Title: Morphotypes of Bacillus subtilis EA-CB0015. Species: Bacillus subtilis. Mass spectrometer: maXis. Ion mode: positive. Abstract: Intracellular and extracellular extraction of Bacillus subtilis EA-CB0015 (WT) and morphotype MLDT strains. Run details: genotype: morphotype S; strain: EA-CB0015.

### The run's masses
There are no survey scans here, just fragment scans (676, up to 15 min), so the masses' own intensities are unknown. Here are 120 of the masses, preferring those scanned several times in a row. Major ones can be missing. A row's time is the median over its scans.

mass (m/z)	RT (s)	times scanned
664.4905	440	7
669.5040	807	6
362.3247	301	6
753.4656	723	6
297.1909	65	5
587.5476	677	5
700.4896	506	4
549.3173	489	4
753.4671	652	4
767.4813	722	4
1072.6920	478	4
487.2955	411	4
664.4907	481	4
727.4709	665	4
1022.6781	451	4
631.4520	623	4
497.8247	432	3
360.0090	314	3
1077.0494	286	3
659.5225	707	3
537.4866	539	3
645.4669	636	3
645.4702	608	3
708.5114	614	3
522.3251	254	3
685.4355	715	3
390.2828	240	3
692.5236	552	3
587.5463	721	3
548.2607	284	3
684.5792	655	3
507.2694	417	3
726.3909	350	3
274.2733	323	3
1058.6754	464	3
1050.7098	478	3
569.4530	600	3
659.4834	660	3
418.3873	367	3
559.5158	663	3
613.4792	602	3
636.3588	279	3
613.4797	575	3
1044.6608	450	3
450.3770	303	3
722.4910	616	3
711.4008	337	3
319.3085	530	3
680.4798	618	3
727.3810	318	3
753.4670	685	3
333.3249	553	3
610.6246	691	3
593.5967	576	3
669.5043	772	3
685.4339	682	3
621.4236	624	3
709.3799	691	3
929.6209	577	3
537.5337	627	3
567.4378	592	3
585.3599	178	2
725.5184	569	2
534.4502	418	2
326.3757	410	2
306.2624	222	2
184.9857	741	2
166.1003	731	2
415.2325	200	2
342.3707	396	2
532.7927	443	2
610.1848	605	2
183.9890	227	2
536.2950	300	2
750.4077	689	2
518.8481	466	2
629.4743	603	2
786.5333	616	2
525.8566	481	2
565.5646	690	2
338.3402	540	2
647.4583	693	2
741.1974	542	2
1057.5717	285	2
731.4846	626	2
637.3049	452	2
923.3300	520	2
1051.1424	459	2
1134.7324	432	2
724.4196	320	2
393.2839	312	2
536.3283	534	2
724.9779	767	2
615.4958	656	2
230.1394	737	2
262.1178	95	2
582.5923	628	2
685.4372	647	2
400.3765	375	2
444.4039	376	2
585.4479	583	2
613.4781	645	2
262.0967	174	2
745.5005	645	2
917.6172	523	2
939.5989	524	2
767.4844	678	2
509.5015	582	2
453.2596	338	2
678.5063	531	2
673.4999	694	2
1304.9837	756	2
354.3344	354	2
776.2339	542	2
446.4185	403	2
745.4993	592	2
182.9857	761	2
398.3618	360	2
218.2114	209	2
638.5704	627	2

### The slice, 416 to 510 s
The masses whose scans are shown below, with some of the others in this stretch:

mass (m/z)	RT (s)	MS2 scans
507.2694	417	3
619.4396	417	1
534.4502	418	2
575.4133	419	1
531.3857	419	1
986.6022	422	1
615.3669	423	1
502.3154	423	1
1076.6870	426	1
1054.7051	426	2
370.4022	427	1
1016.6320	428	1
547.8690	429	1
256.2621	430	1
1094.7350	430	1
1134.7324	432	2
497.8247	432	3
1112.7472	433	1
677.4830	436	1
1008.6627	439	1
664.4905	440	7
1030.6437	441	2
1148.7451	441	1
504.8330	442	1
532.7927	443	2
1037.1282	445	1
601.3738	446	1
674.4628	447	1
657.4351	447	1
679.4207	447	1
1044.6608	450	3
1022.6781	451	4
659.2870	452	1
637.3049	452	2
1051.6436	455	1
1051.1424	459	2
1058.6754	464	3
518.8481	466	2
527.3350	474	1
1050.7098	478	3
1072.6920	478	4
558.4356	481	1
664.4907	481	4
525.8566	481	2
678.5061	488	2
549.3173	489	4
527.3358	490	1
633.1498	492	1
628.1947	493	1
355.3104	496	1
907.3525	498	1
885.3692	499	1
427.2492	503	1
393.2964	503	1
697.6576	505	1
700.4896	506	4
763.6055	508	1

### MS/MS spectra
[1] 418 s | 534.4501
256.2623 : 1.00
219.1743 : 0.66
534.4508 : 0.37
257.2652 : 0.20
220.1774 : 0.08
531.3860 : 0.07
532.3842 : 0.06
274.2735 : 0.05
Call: Tentative composition C33H60NO4+. Estimated probability 0.52.
Peaks: 534.4508 C33H60NO4+ precursor | 274.2735 C16H36NO2+ | 256.2623 C16H34NO+ | 219.1743 C15H23O+
Structure candidates for C33H59NO4 [M+H]+, most likely first: CCCCCCCCCCCCN(CCO)CCOC(=O)CCc1cc(C(C)(C)C)c(O)c(C(C)(C)C)c1 (in silico), p=13% | other, p=87%

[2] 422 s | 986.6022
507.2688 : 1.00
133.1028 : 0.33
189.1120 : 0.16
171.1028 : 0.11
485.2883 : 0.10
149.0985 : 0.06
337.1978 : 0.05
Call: [2M+NH4]+ of C29H40O6; best candidate, uncertain: CCCc1ccc(C2OC(C(O)CO)C3OC(c4ccc(CCC)cc4)OC(CCC)C3O2)cc1. Another ion of the same compound would help confirm this. Estimated probability 0.69.
Peaks: 507.2688 C38H35O+ | 337.1978 C26H25+ | 189.1120 C9H17O4+ | 171.1028 C9H15O3+ | 133.1028 C10H13+

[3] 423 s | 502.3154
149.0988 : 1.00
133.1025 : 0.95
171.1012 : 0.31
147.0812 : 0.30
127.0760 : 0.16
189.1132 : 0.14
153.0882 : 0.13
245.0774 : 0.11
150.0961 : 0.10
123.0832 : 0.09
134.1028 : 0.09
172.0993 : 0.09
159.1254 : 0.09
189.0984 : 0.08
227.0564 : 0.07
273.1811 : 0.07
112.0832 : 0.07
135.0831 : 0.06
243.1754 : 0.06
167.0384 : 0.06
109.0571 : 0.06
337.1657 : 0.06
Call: Appears at about the same time as scan 2, and the two masses fit one molecule, C29H40O6, as [2M+NH4]+ there and [M+NH4]+ here. That would make the ion C29H44NO6+.
Peaks: 337.1657 C18H25O6+ (loss of C11H19N) | 243.1754 C17H23O+ | 227.0564 C10H11O6+ | 189.1132 C9H17O4+ | 171.1012 C9H15O3+ | 147.0812 C10H11O+ | 133.1025 C10H13+ | 127.0760 C7H11O2+

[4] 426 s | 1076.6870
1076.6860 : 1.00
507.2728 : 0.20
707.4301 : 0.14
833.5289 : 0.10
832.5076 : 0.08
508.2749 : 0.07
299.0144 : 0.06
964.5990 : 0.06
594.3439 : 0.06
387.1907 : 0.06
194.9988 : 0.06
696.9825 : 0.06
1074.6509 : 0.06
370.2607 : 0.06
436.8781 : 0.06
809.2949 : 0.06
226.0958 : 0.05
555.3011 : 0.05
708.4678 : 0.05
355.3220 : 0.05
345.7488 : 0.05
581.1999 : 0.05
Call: [M+Na]+ of C53H95N7O14; a weak lead is CCC(C)CCCCCCCCC(O)CC(=O)NC(CCC(=O)O)C(=O)NC(CC(C)C)C(=O)NC(CC(C)C)C(=O)NC(C(=O)NC(CC(=O)O)C(=O)NC(CC(C)C)C(=O)NC(CC(C)C)C(=O)O)C(C)C or something close to it. Another ion of the same compound would help confirm this. Estimated probability 0.52.

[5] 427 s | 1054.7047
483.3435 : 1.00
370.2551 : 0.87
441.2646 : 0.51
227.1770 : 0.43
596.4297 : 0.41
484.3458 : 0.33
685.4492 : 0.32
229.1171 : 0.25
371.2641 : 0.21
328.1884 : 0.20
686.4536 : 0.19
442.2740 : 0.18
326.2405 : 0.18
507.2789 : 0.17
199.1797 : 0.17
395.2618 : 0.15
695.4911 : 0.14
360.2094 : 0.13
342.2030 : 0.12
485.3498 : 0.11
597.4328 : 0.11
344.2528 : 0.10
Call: Elutes with scan 4, and the two masses fit one molecule, C53H95N7O14, as [M+Na]+ there and [M+H]+ here. The ion is then C53H96N7O14+.
Peaks: 344.2528 C17H34N3O4+ | 326.2405 C12H32N5O5+ | 227.1770 C12H23N2O2+
Structure candidates for C53H95N7O14 [M+H]+, most likely first: Gageostatin B, CCC(C)CC(C)CCCCCC(O)CC(=O)NC(CCC(=O)O)C(=O)NC(CC(C)C)C(=O)NC(CC(C)C)C(=O)NC(C(=O)NC(CC(=O)O)C(=O)NC(CC(C)C)C(=O)NC(CC(C)C)C(=O)O)C(C)C, p=10% | CCC(C)CCCCCCCCC(O)CC(=O)NC(CCC(=O)O)C(=O)NC(CC(C)C)C(=O)NC(CC(C)C)C(=O)NC(C(=O)NC(CC(=O)O)C(=O)NC(CC(C)C)C(=O)NC(CC(C)C)C(=O)O)C(C)C, p=9% | CC(C)CCCCCCCCCC(O)CC(=O)NC(CCC(=O)O)C(=O)NC(CC(C)C)C(=O)NC(CC(C)C)C(=O)NC(C(=O)NC(CC(=O)O)C(=O)NC(CC(C)C)C(=O)NC(CC(C)C)C(=O)O)C(C)C, p=8% | other, p=73%

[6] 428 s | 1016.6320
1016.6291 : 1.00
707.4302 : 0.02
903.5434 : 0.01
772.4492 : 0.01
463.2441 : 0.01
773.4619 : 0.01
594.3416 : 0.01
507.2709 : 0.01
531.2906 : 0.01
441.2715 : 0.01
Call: [M+Na]+ of C50H87N7O13; a weak lead is Lipopeptide NO, CC(C)CCCCCCC1CC(=O)NC(CCC(=O)O)C(=O)NC(CC(C)C)C(=O)NC(CC(C)C)C(=O)NC(C(C)C)C(=O)NC(CC(=O)O)C(=O)NC(CC(C)C)C(=O)NC(CC(C)C)C(=O)O1 or something close to it. Another ion of the same compound would help confirm this. Estimated probability 0.50.

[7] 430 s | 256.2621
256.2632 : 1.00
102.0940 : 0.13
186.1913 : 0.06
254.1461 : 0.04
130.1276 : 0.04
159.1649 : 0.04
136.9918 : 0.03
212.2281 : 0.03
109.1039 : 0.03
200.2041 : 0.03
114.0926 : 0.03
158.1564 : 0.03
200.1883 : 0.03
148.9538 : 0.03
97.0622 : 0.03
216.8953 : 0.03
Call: Tentative composition C16H34NO+. This scan alone may not settle the call.

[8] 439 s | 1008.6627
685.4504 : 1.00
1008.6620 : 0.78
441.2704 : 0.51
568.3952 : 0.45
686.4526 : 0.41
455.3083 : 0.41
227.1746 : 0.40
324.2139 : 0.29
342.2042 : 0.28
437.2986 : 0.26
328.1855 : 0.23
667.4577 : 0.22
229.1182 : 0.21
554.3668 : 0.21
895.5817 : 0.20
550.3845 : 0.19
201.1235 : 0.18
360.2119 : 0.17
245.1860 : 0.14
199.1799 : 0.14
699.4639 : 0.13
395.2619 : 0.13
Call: Likely Surfactin A, CC(C)CCCCCCCC1CC(=O)NC(CCC(=O)O)C(=O)NC(CC(C)C)C(=O)NC(CC(C)C)C(=O)NC(C(C)C)C(=O)NC(CC(=O)O)C(=O)NC(CC(C)C)C(=O)NC(CC(C)C)C(=O)O1 or a close isomer (C51H89N7O13, [M+H]+). Estimated probability 0.89. Likely class: Peptidomimetics.
Peaks: 1008.6620 C51H90N7O13+ precursor | 245.1860 C12H25N2O3+ | 201.1235 C9H17N2O3+
Structure candidates for C51H89N7O13 [M+H]+, most likely first: Surfactin A, CC(C)CCCCCCCC1CC(=O)NC(CCC(=O)O)C(=O)NC(CC(C)C)C(=O)NC(CC(C)C)C(=O)NC(C(C)C)C(=O)NC(CC(=O)O)C(=O)NC(CC(C)C)C(=O)NC(CC(C)C)C(=O)O1, p=13% | CCC(C)CCCCCCC1CC(=O)NC(CCC(=O)O)C(=O)NC(CC(C)C)C(=O)NC(CC(C)C)C(=O)NC(C(C)C)C(=O)NC(CC(=O)O)C(=O)NC(CC(C)C)C(=O)NC(CC(C)C)C(=O)O1, p=7% | CCC(C)C1NC(=O)C(CC(C)C)NC(=O)C(CC(=O)O)NC(=O)C(C(C)C)NC(=O)C(CC(C)C)NC(=O)C(CC(C)C)NC(=O)C(CCC(=O)O)NC(=O)CC(CCCCCCCC(C)C)OC1=O, p=5% | other, p=75%

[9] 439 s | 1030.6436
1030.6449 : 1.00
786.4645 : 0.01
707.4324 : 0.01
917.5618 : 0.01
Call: Comes out with scan 8, and together they fit one molecule, C51H89N7O13, as [M+H]+ there and [M+Na]+ here. The ion is then C51H89N7NaO13+.
Structure candidates for C51H89N7O13 [M+Na]+, most likely first: CCC(C)C1NC(=O)C(CC(C)C)NC(=O)C(CC(=O)O)NC(=O)C(C(C)C)NC(=O)C(CC(C)C)NC(=O)C(CC(C)C)NC(=O)C(CCC(=O)O)NC(=O)CC(CCCCCCCC(C)C)OC1=O, p=11% | Surfactin A, CC(C)CCCCCCCC1CC(=O)NC(CCC(=O)O)C(=O)NC(CC(C)C)C(=O)NC(CC(C)C)C(=O)NC(C(C)C)C(=O)NC(CC(=O)O)C(=O)NC(CC(C)C)C(=O)NC(CC(C)C)C(=O)O1, p=9% | CCC(C)CCCCCCC1CC(=O)NC(CCC(=O)O)C(=O)NC(CC(C)C)C(=O)NC(CC(C)C)C(=O)NC(C(C)C)C(=O)NC(CC(=O)O)C(=O)NC(CC(C)C)C(=O)NC(CC(C)C)C(=O)O1, p=6% | CCC(C)CCCCCCC1CC(=O)NC(CCC(=O)O)C(=O)NC(CC(C)C)C(=O)NC(CC(C)C)C(=O)NC(C(C)C)C(=O)NC(CC(=O)O)C(=O)NC(CC(C)C)C(=O)NC(C(C)CC)C(=O)O1, p=5% | other, p=69%

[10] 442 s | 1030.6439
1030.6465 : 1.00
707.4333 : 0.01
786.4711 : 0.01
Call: Comes out with scan 8, and together they fit one molecule, C51H89N7O13, as [M+H]+ there and [M+Na]+ here. So this ion is probably C51H89N7NaO13+.
Structure candidates for C51H89N7O13 [M+Na]+, most likely first: CCC(C)C1NC(=O)C(CC(C)C)NC(=O)C(CC(=O)O)NC(=O)C(C(C)C)NC(=O)C(CC(C)C)NC(=O)C(CC(C)C)NC(=O)C(CCC(=O)O)NC(=O)CC(CCCCCCCC(C)C)OC1=O, p=11% | Surfactin A, CC(C)CCCCCCCC1CC(=O)NC(CCC(=O)O)C(=O)NC(CC(C)C)C(=O)NC(CC(C)C)C(=O)NC(C(C)C)C(=O)NC(CC(=O)O)C(=O)NC(CC(C)C)C(=O)NC(CC(C)C)C(=O)O1, p=9% | CCC(C)CCCCCCC1CC(=O)NC(CCC(=O)O)C(=O)NC(CC(C)C)C(=O)NC(CC(C)C)C(=O)NC(C(C)C)C(=O)NC(CC(=O)O)C(=O)NC(CC(C)C)C(=O)NC(CC(C)C)C(=O)O1, p=6% | CCC(C)CCCCCCC1CC(=O)NC(CCC(=O)O)C(=O)NC(CC(C)C)C(=O)NC(CC(C)C)C(=O)NC(C(C)C)C(=O)NC(CC(=O)O)C(=O)NC(CC(C)C)C(=O)NC(C(C)CC)C(=O)O1, p=5% | other, p=69%

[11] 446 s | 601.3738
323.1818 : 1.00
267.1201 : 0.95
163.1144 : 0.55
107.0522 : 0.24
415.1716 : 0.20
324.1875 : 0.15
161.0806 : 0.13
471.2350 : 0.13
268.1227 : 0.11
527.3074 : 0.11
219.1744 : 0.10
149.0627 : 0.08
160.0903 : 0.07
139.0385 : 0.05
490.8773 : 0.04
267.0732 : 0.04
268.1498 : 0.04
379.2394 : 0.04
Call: Tentative composition C35H53O8+. This scan alone may not settle the call.

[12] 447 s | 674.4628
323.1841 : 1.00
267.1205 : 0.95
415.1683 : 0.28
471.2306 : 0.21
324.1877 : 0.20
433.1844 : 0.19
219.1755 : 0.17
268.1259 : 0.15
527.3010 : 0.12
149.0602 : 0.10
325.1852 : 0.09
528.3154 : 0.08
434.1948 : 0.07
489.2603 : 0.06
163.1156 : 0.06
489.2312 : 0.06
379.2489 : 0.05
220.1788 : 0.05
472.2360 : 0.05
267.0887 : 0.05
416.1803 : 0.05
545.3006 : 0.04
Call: Likely CC(C)(C)c1cc(CCC(=O)OCC(CO)(CO)COC(=O)CCc2cc(C(C)(C)C)c(O)c(C(C)(C)C)c2)cc(C(C)(C)C)c1O (C39H60O8, [M+NH4]+).

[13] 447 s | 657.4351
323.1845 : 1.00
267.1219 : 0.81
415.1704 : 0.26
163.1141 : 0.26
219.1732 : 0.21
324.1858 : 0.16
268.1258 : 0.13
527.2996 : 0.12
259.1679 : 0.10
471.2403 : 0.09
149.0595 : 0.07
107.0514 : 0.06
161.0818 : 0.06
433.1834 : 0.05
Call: Comes out with scan 12, and the two masses fit one molecule, C39H60O8, as [M+NH4]+ there and [M+H]+ here. [M+H]+ of C39H60O8; best candidate, uncertain: CC(C)(C)c1cc(CCC(=O)OCC(CO)(CO)COC(=O)CCc2cc(C(C)(C)C)c(O)c(C(C)(C)C)c2)cc(C(C)(C)C)c1O. Estimated probability 0.63.
Peaks: 527.2996 C31H43O7+ (loss of C8H18O) | 471.2403 C27H35O7+ (loss of C12H26O) | 433.1834 C23H29O8+ | 323.1845 C18H27O5+ | 267.1219 C14H19O5+ | 259.1679 C17H23O2+ | 219.1732 C15H23O+ | 161.0818 C7H13O4+ | 149.0595 C9H9O2+
Structure candidates for C39H60O8 [M+H]+, most likely first: CC(C)(C)c1cc(CCC(=O)OCC(CO)(CO)COC(=O)CCc2cc(C(C)(C)C)c(O)c(C(C)(C)C)c2)cc(C(C)(C)C)c1O, p=63% | CC(C)(C)c1cc(CCC(=O)OCC(C)(COC(=O)CCc2cc(C(C)(C)C)c(O)c(C(C)(C)C)c2)C(O)O)cc(C(C)(C)C)c1O, p=7% | other, p=30%

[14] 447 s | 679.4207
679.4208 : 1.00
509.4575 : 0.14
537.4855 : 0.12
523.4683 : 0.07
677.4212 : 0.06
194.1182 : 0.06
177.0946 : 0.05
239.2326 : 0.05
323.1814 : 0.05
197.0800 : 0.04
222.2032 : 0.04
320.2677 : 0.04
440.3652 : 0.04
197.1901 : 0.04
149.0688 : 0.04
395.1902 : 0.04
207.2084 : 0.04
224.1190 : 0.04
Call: Elutes with scan 12, and together they fit one molecule, C39H60O8, as [M+NH4]+ there and [M+Na]+ here. The ion is then C39H60NaO8+.

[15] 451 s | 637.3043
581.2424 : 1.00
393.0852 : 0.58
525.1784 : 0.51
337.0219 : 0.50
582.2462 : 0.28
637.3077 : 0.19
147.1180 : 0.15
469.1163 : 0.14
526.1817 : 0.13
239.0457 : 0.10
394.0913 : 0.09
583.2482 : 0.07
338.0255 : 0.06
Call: Tentative composition C33H51O8P2+. Estimated probability 0.58.
Peaks: 637.3077 C33H51O8P2+ precursor | 581.2424 C29H43O8P2+ (loss of C4H8) | 525.1784 C25H35O8P2+ (loss of C8H16) | 469.1163 C21H27O8P2+ (loss of C12H24) | 393.0852 C15H23O8P2+ | 147.1180 C11H15+
Structure candidates for C33H50O8P2 [M+H]+, most likely first: CC(C)(C)c1ccc(OP2(=O)OCC3(CO2)COP(=O)(Oc2ccc(C(C)(C)C)cc2C(C)(C)C)OC3)c(C(C)(C)C)c1, p=47% | other, p=53%

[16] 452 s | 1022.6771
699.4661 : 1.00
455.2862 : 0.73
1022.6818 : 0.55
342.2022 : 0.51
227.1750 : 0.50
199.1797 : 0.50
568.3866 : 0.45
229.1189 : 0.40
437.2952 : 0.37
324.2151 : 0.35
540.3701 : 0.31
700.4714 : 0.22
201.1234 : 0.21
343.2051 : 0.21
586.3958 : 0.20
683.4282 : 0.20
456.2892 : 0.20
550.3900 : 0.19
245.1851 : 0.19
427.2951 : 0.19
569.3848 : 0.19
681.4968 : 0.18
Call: [M+H]+ of C52H91N7O13; a weak lead is [Leu4]Surfactin, CC(C)CCCCCCCC1CC(=O)NC(CCC(=O)O)C(=O)NC(CC(C)C)C(=O)NC(CC(C)C)C(=O)NC(CC(C)C)C(=O)NC(CC(=O)O)C(=O)NC(CC(C)C)C(=O)NC(CC(C)C)C(=O)O1 or something close to it. Estimated probability 0.52. Likely class: Peptidomimetics.
Peaks: 1022.6818 C52H92N7O13+ precursor | 227.1750 C12H23N2O2+ | 201.1234 C9H17N2O3+

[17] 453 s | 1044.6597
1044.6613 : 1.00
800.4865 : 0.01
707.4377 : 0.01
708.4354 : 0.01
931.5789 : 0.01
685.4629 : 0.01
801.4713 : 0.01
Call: Comes out with scan 16, and together they fit one molecule, C52H91N7O13, as [M+H]+ there and [M+Na]+ here. From this scan alone: [M+Na]+ of C52H91N7O13; a weak lead is Surfactin B, CC(C)CCCCCCCCC1CC(=O)NC(CCC(=O)O)C(=O)NC(CC(C)C)C(=O)NC(CC(C)C)C(=O)NC(C(C)C)C(=O)NC(CC(=O)O)C(=O)NC(CC(C)C)C(=O)NC(CC(C)C)C(=O)O1 or something close to it. This scan alone may not settle the call. Estimated probability 0.53.

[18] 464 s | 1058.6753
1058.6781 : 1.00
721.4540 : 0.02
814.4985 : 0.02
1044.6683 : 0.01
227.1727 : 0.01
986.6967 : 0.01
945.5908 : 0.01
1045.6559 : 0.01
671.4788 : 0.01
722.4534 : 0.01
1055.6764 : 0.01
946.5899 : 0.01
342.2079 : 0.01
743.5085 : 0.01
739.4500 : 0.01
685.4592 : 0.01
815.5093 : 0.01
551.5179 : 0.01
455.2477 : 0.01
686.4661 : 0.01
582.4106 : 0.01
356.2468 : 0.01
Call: Tentative composition C53H93N7NaO13+. Estimated probability 0.69.
Peaks: 1058.6781 C53H93N7NaO13+ precursor | 1044.6683 C52H91N7NaO13+ (loss of CH2) | 227.1727 C10H24N2NaO2+
Structure candidates for C53H93N7O13 [M+Na]+, most likely first: Surfactin C, CC(C)CCCCCCCCCC1CC(O)=NC(CCC(=O)O)C(O)=NC(CC(C)C)C(O)=NC(CC(C)C)C(O)=NC(C(C)C)C(O)=NC(CC(=O)O)C(O)=NC(CC(C)C)C(O)=NC(CC(C)C)C(=O)O1, p=10% | other, p=90%

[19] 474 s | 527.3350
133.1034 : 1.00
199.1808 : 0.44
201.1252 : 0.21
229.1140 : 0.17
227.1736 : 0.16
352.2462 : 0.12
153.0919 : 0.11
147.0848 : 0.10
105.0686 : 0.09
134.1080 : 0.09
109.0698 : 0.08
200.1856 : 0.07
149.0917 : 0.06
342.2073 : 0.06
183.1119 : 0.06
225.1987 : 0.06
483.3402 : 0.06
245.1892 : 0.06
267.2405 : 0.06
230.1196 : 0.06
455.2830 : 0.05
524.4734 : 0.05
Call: Tentative composition C32H47O6+. This scan alone may not settle the call. Some main peaks are unassigned, so the spectrum may be mixed.

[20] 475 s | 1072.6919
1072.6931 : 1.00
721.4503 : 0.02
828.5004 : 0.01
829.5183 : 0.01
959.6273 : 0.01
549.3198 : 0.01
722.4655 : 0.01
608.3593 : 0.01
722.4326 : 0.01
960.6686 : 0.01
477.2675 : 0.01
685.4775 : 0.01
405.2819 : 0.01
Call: Ion C54H95N7NaO13+, likely [M+Na]+ of C54H95N7O13; structure open. This scan alone may not settle the call. Estimated probability 0.74.

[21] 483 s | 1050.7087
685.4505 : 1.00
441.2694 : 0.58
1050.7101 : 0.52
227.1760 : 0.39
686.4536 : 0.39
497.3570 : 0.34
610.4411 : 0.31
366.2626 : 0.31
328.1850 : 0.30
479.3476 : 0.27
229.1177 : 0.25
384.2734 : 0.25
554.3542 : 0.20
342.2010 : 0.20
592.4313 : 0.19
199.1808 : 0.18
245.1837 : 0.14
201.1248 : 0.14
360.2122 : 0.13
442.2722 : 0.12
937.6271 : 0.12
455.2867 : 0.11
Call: Elutes with scan 20, and the two masses fit one molecule, C54H95N7O13, as [M+Na]+ there and [M+H]+ here. So this ion is probably C54H96N7O13+.
Peaks: 1050.7101 C54H96N7O13+ precursor | 227.1760 C12H23N2O2+

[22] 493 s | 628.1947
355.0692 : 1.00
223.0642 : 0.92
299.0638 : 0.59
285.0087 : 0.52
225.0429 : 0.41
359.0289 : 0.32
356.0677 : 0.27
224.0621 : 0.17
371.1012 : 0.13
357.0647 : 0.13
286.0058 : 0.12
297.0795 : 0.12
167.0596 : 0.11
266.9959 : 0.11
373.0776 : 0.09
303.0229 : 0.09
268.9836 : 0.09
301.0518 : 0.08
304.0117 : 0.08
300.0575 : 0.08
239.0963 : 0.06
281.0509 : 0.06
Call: Likely siloxane background ion. Estimated probability 0.95.

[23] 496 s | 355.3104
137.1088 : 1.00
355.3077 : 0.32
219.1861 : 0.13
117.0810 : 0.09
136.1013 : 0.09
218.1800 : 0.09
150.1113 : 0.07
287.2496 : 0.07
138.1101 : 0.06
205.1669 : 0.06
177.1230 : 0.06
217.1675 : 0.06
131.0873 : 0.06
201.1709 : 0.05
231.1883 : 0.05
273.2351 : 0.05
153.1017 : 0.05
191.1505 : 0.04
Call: By mass alone: 137.1088 C8H13N2+. Tentative formulas, best first: C24H39N2+ 0.44.

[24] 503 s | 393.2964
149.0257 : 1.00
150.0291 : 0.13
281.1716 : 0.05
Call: The ion is C22H42NaO4+. This scan alone may not settle the call. Some main peaks are unassigned, so the spectrum may be mixed.

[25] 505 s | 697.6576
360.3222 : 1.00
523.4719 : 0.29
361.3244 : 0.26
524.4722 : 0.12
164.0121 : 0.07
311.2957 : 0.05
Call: The ion is C44H86N2NaO2+. Another ion of the same compound would help confirm this. Estimated probability 0.90.
Peaks: 360.3222 C22H43NNaO+ | 311.2957 C20H39O2+

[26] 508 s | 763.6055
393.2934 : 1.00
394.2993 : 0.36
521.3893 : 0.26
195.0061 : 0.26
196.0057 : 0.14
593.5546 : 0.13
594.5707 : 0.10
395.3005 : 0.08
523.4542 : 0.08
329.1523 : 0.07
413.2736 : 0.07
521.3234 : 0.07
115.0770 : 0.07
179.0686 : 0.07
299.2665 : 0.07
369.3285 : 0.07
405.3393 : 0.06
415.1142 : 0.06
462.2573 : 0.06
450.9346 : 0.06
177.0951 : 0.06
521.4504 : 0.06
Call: Tentative composition C44H84NaO8+. Another ion of the same compound would help confirm this. Some main peaks are unassigned, so the spectrum may be mixed.

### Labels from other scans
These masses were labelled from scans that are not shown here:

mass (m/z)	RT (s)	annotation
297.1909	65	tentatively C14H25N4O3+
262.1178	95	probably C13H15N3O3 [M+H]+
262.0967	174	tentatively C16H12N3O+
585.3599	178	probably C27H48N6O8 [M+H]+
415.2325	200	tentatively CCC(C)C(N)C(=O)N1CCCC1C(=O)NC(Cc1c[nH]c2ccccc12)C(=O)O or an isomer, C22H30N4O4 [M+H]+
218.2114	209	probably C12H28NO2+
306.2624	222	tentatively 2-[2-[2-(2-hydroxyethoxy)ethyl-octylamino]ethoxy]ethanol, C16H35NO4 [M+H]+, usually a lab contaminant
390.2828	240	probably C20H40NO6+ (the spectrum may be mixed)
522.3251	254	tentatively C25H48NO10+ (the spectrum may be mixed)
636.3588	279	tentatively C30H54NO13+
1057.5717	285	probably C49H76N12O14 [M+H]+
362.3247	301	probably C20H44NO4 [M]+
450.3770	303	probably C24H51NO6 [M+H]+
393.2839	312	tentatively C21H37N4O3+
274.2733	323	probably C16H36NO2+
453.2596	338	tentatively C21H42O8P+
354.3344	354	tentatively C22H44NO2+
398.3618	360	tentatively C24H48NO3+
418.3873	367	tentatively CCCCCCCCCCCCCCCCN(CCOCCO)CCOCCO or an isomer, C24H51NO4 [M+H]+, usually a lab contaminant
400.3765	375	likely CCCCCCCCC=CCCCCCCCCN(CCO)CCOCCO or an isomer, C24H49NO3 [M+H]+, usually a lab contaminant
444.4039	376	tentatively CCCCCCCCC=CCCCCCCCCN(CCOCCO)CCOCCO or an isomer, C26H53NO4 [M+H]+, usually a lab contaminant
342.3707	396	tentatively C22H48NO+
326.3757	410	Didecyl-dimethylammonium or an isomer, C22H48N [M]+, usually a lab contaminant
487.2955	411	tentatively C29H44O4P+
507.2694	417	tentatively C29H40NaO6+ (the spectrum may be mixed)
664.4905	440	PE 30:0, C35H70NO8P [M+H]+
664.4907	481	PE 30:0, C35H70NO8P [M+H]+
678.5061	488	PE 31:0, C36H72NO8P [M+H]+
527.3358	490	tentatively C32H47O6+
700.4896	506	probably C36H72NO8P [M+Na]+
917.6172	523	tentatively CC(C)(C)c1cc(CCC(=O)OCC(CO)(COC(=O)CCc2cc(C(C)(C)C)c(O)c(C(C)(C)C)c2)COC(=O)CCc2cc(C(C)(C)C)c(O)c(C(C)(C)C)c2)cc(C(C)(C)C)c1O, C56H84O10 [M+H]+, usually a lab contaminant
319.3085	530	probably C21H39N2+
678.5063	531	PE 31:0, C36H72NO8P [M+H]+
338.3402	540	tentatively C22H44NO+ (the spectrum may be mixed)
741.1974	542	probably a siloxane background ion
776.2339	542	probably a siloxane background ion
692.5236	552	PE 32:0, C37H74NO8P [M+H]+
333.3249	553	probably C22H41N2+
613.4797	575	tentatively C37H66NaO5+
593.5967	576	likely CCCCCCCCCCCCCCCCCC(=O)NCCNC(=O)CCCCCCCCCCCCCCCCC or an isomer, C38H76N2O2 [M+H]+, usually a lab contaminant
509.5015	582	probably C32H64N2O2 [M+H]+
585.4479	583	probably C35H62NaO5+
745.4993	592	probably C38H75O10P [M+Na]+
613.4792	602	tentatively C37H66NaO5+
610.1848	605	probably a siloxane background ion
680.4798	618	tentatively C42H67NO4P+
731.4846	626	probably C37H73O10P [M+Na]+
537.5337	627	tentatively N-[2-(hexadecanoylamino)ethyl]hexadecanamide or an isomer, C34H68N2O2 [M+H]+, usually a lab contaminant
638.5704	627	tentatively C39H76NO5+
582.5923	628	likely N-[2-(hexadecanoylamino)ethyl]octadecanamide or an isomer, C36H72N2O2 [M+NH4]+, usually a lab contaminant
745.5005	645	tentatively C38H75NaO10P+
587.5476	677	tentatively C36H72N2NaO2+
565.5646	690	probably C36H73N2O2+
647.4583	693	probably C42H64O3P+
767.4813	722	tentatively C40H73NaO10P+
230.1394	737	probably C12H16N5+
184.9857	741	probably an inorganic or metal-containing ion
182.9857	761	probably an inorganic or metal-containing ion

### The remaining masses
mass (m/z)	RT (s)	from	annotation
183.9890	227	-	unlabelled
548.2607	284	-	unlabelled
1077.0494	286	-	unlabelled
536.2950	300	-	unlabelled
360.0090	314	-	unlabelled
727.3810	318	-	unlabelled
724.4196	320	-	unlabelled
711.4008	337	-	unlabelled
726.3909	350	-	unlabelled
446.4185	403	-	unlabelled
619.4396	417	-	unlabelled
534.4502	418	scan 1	tentatively C33H60NO4+
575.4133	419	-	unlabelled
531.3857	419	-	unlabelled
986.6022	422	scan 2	tentatively CCCc1ccc(C2OC(C(O)CO)C3OC(c4ccc(CCC)cc4)OC(CCC)C3O2)cc1, C29H40O6 [2M+NH4]+
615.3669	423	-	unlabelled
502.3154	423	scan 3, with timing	probably [M+NH4]+ of the molecule that gives 986.6022 (C29H40O6)
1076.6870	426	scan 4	tentatively CCC(C)CCCCCCCCC(O)CC(=O)NC(CCC(=O)O)C(=O)NC(CC(C)C)C(=O)NC(CC(C)C)C(=O)NC(C(=O)NC(CC(=O)O)C(=O)NC(CC(C)C)C(=O)NC(CC(C)C)C(=O)O)C(C)C or an isomer, C53H95N7O14 [M+Na]+
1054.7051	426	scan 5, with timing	probably [M+H]+ of the molecule that gives 1076.6870 (C53H95N7O14)
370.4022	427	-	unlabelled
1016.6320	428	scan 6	tentatively Lipopeptide NO or an isomer, C50H87N7O13 [M+Na]+
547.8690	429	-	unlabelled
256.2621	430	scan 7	tentatively C16H34NO+
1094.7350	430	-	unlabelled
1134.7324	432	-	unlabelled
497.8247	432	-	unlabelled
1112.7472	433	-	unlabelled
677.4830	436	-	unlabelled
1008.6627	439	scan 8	likely Surfactin A or an isomer, C51H89N7O13 [M+H]+
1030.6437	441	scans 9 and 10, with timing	probably [M+Na]+ of the molecule that gives 1008.6627 (likely Surfactin A or an isomer)
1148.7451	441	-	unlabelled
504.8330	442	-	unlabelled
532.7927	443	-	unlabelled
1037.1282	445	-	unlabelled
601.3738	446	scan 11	tentatively C35H53O8+
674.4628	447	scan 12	likely CC(C)(C)c1cc(CCC(=O)OCC(CO)(CO)COC(=O)CCc2cc(C(C)(C)C)c(O)c(C(C)(C)C)c2)cc(C(C)(C)C)c1O, C39H60O8 [M+NH4]+, usually a lab contaminant
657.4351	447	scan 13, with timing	probably [M+H]+ of the molecule that gives 674.4628 (C39H60O8), usually a lab contaminant
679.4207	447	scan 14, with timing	probably [M+Na]+ of the molecule that gives 674.4628 (C39H60O8), usually a lab contaminant
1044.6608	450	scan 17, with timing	tentatively Surfactin B or an isomer, C52H91N7O13 [M+Na]+, though it may just be [M+Na]+ of the molecule that gives 1022.6781 (tentatively [Leu4]Surfactin or an isomer)
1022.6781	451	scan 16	tentatively [Leu4]Surfactin or an isomer, C52H91N7O13 [M+H]+
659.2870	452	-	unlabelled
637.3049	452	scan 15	tentatively C33H51O8P2+
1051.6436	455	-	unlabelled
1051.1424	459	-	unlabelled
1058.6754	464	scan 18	tentatively C53H93N7NaO13+
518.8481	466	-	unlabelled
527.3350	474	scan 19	tentatively C32H47O6+ (the spectrum may be mixed)
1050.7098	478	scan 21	probably C54H95N7O13 [M+H]+
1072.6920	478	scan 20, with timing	probably [M+Na]+ of the molecule that gives 1050.7098 (C54H95N7O13)
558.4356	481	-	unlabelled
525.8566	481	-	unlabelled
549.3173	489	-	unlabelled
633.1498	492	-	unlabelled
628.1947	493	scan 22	probably a siloxane background ion
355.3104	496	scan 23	unlabelled
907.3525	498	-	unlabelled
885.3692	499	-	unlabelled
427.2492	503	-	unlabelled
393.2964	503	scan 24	probably C22H42NaO4+ (the spectrum may be mixed)
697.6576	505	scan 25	probably C44H86N2NaO2+
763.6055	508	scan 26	tentatively C44H84NaO8+ (the spectrum may be mixed)
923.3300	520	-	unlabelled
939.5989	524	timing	probably [M+Na]+ of the molecule that gives 917.6172 (C56H84O10), usually a lab contaminant
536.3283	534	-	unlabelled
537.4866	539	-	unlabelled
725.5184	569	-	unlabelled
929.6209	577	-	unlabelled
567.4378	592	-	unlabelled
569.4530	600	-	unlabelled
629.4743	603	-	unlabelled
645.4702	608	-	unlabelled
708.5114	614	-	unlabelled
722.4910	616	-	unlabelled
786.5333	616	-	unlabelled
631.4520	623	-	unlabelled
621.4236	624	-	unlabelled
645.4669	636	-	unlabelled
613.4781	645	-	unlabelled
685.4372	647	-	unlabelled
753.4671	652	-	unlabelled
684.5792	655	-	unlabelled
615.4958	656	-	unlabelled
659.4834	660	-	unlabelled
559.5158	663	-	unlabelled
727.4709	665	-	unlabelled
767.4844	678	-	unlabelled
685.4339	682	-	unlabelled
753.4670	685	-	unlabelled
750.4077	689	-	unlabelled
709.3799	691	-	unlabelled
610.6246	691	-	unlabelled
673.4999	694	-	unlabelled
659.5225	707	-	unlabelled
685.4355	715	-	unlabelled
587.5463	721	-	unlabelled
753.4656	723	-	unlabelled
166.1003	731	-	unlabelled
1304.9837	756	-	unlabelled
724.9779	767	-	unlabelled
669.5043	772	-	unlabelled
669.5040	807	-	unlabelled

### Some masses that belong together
- At 422 s, 2 masses probably come from one molecule, tentatively CCCc1ccc(C2OC(C(O)CO)C3OC(c4ccc(CCC)cc4)OC(CCC)C3O2)cc1 (C29H40O6): 986.6022 [2M+NH4]+ and 502.3154 [M+NH4]+.
- At 426 s, 2 masses probably come from one molecule, tentatively CCC(C)CCCCCCCCC(O)CC(=O)NC(CCC(=O)O)C(=O)NC(CC(C)C)C(=O)NC(CC(C)C)C(=O)NC(C(=O)NC(CC(=O)O)C(=O)NC(CC(C)C)C(=O)NC(CC(C)C)C(=O)O)C(C)C or an isomer (C53H95N7O14): 1076.6870 [M+Na]+ and 1054.7051 [M+H]+.
- At 439 s, 2 masses probably come from one molecule, likely Surfactin A or an isomer (C51H89N7O13): 1008.6627 [M+H]+ and 1030.6437 [M+Na]+.
- At 447 s, 3 masses probably come from one molecule, likely CC(C)(C)c1cc(CCC(=O)OCC(CO)(CO)COC(=O)CCc2cc(C(C)(C)C)c(O)c(C(C)(C)C)c2)cc(C(C)(C)C)c1O (C39H60O8), usually a lab contaminant: 674.4628 [M+NH4]+, 657.4351 [M+H]+ and 679.4207 [M+Na]+.
- At 478 s, 2 masses probably come from one molecule, C54H95N7O13: 1050.7098 [M+H]+ and 1072.6920 [M+Na]+.
- At 523 s, 2 masses probably come from one molecule, tentatively CC(C)(C)c1cc(CCC(=O)OCC(CO)(COC(=O)CCc2cc(C(C)(C)C)c(O)c(C(C)(C)C)c2)COC(=O)CCc2cc(C(C)(C)C)c(O)c(C(C)(C)C)c2)cc(C(C)(C)C)c1O (C56H84O10), usually a lab contaminant: 917.6172 [M+H]+ and 939.5989 [M+Na]+.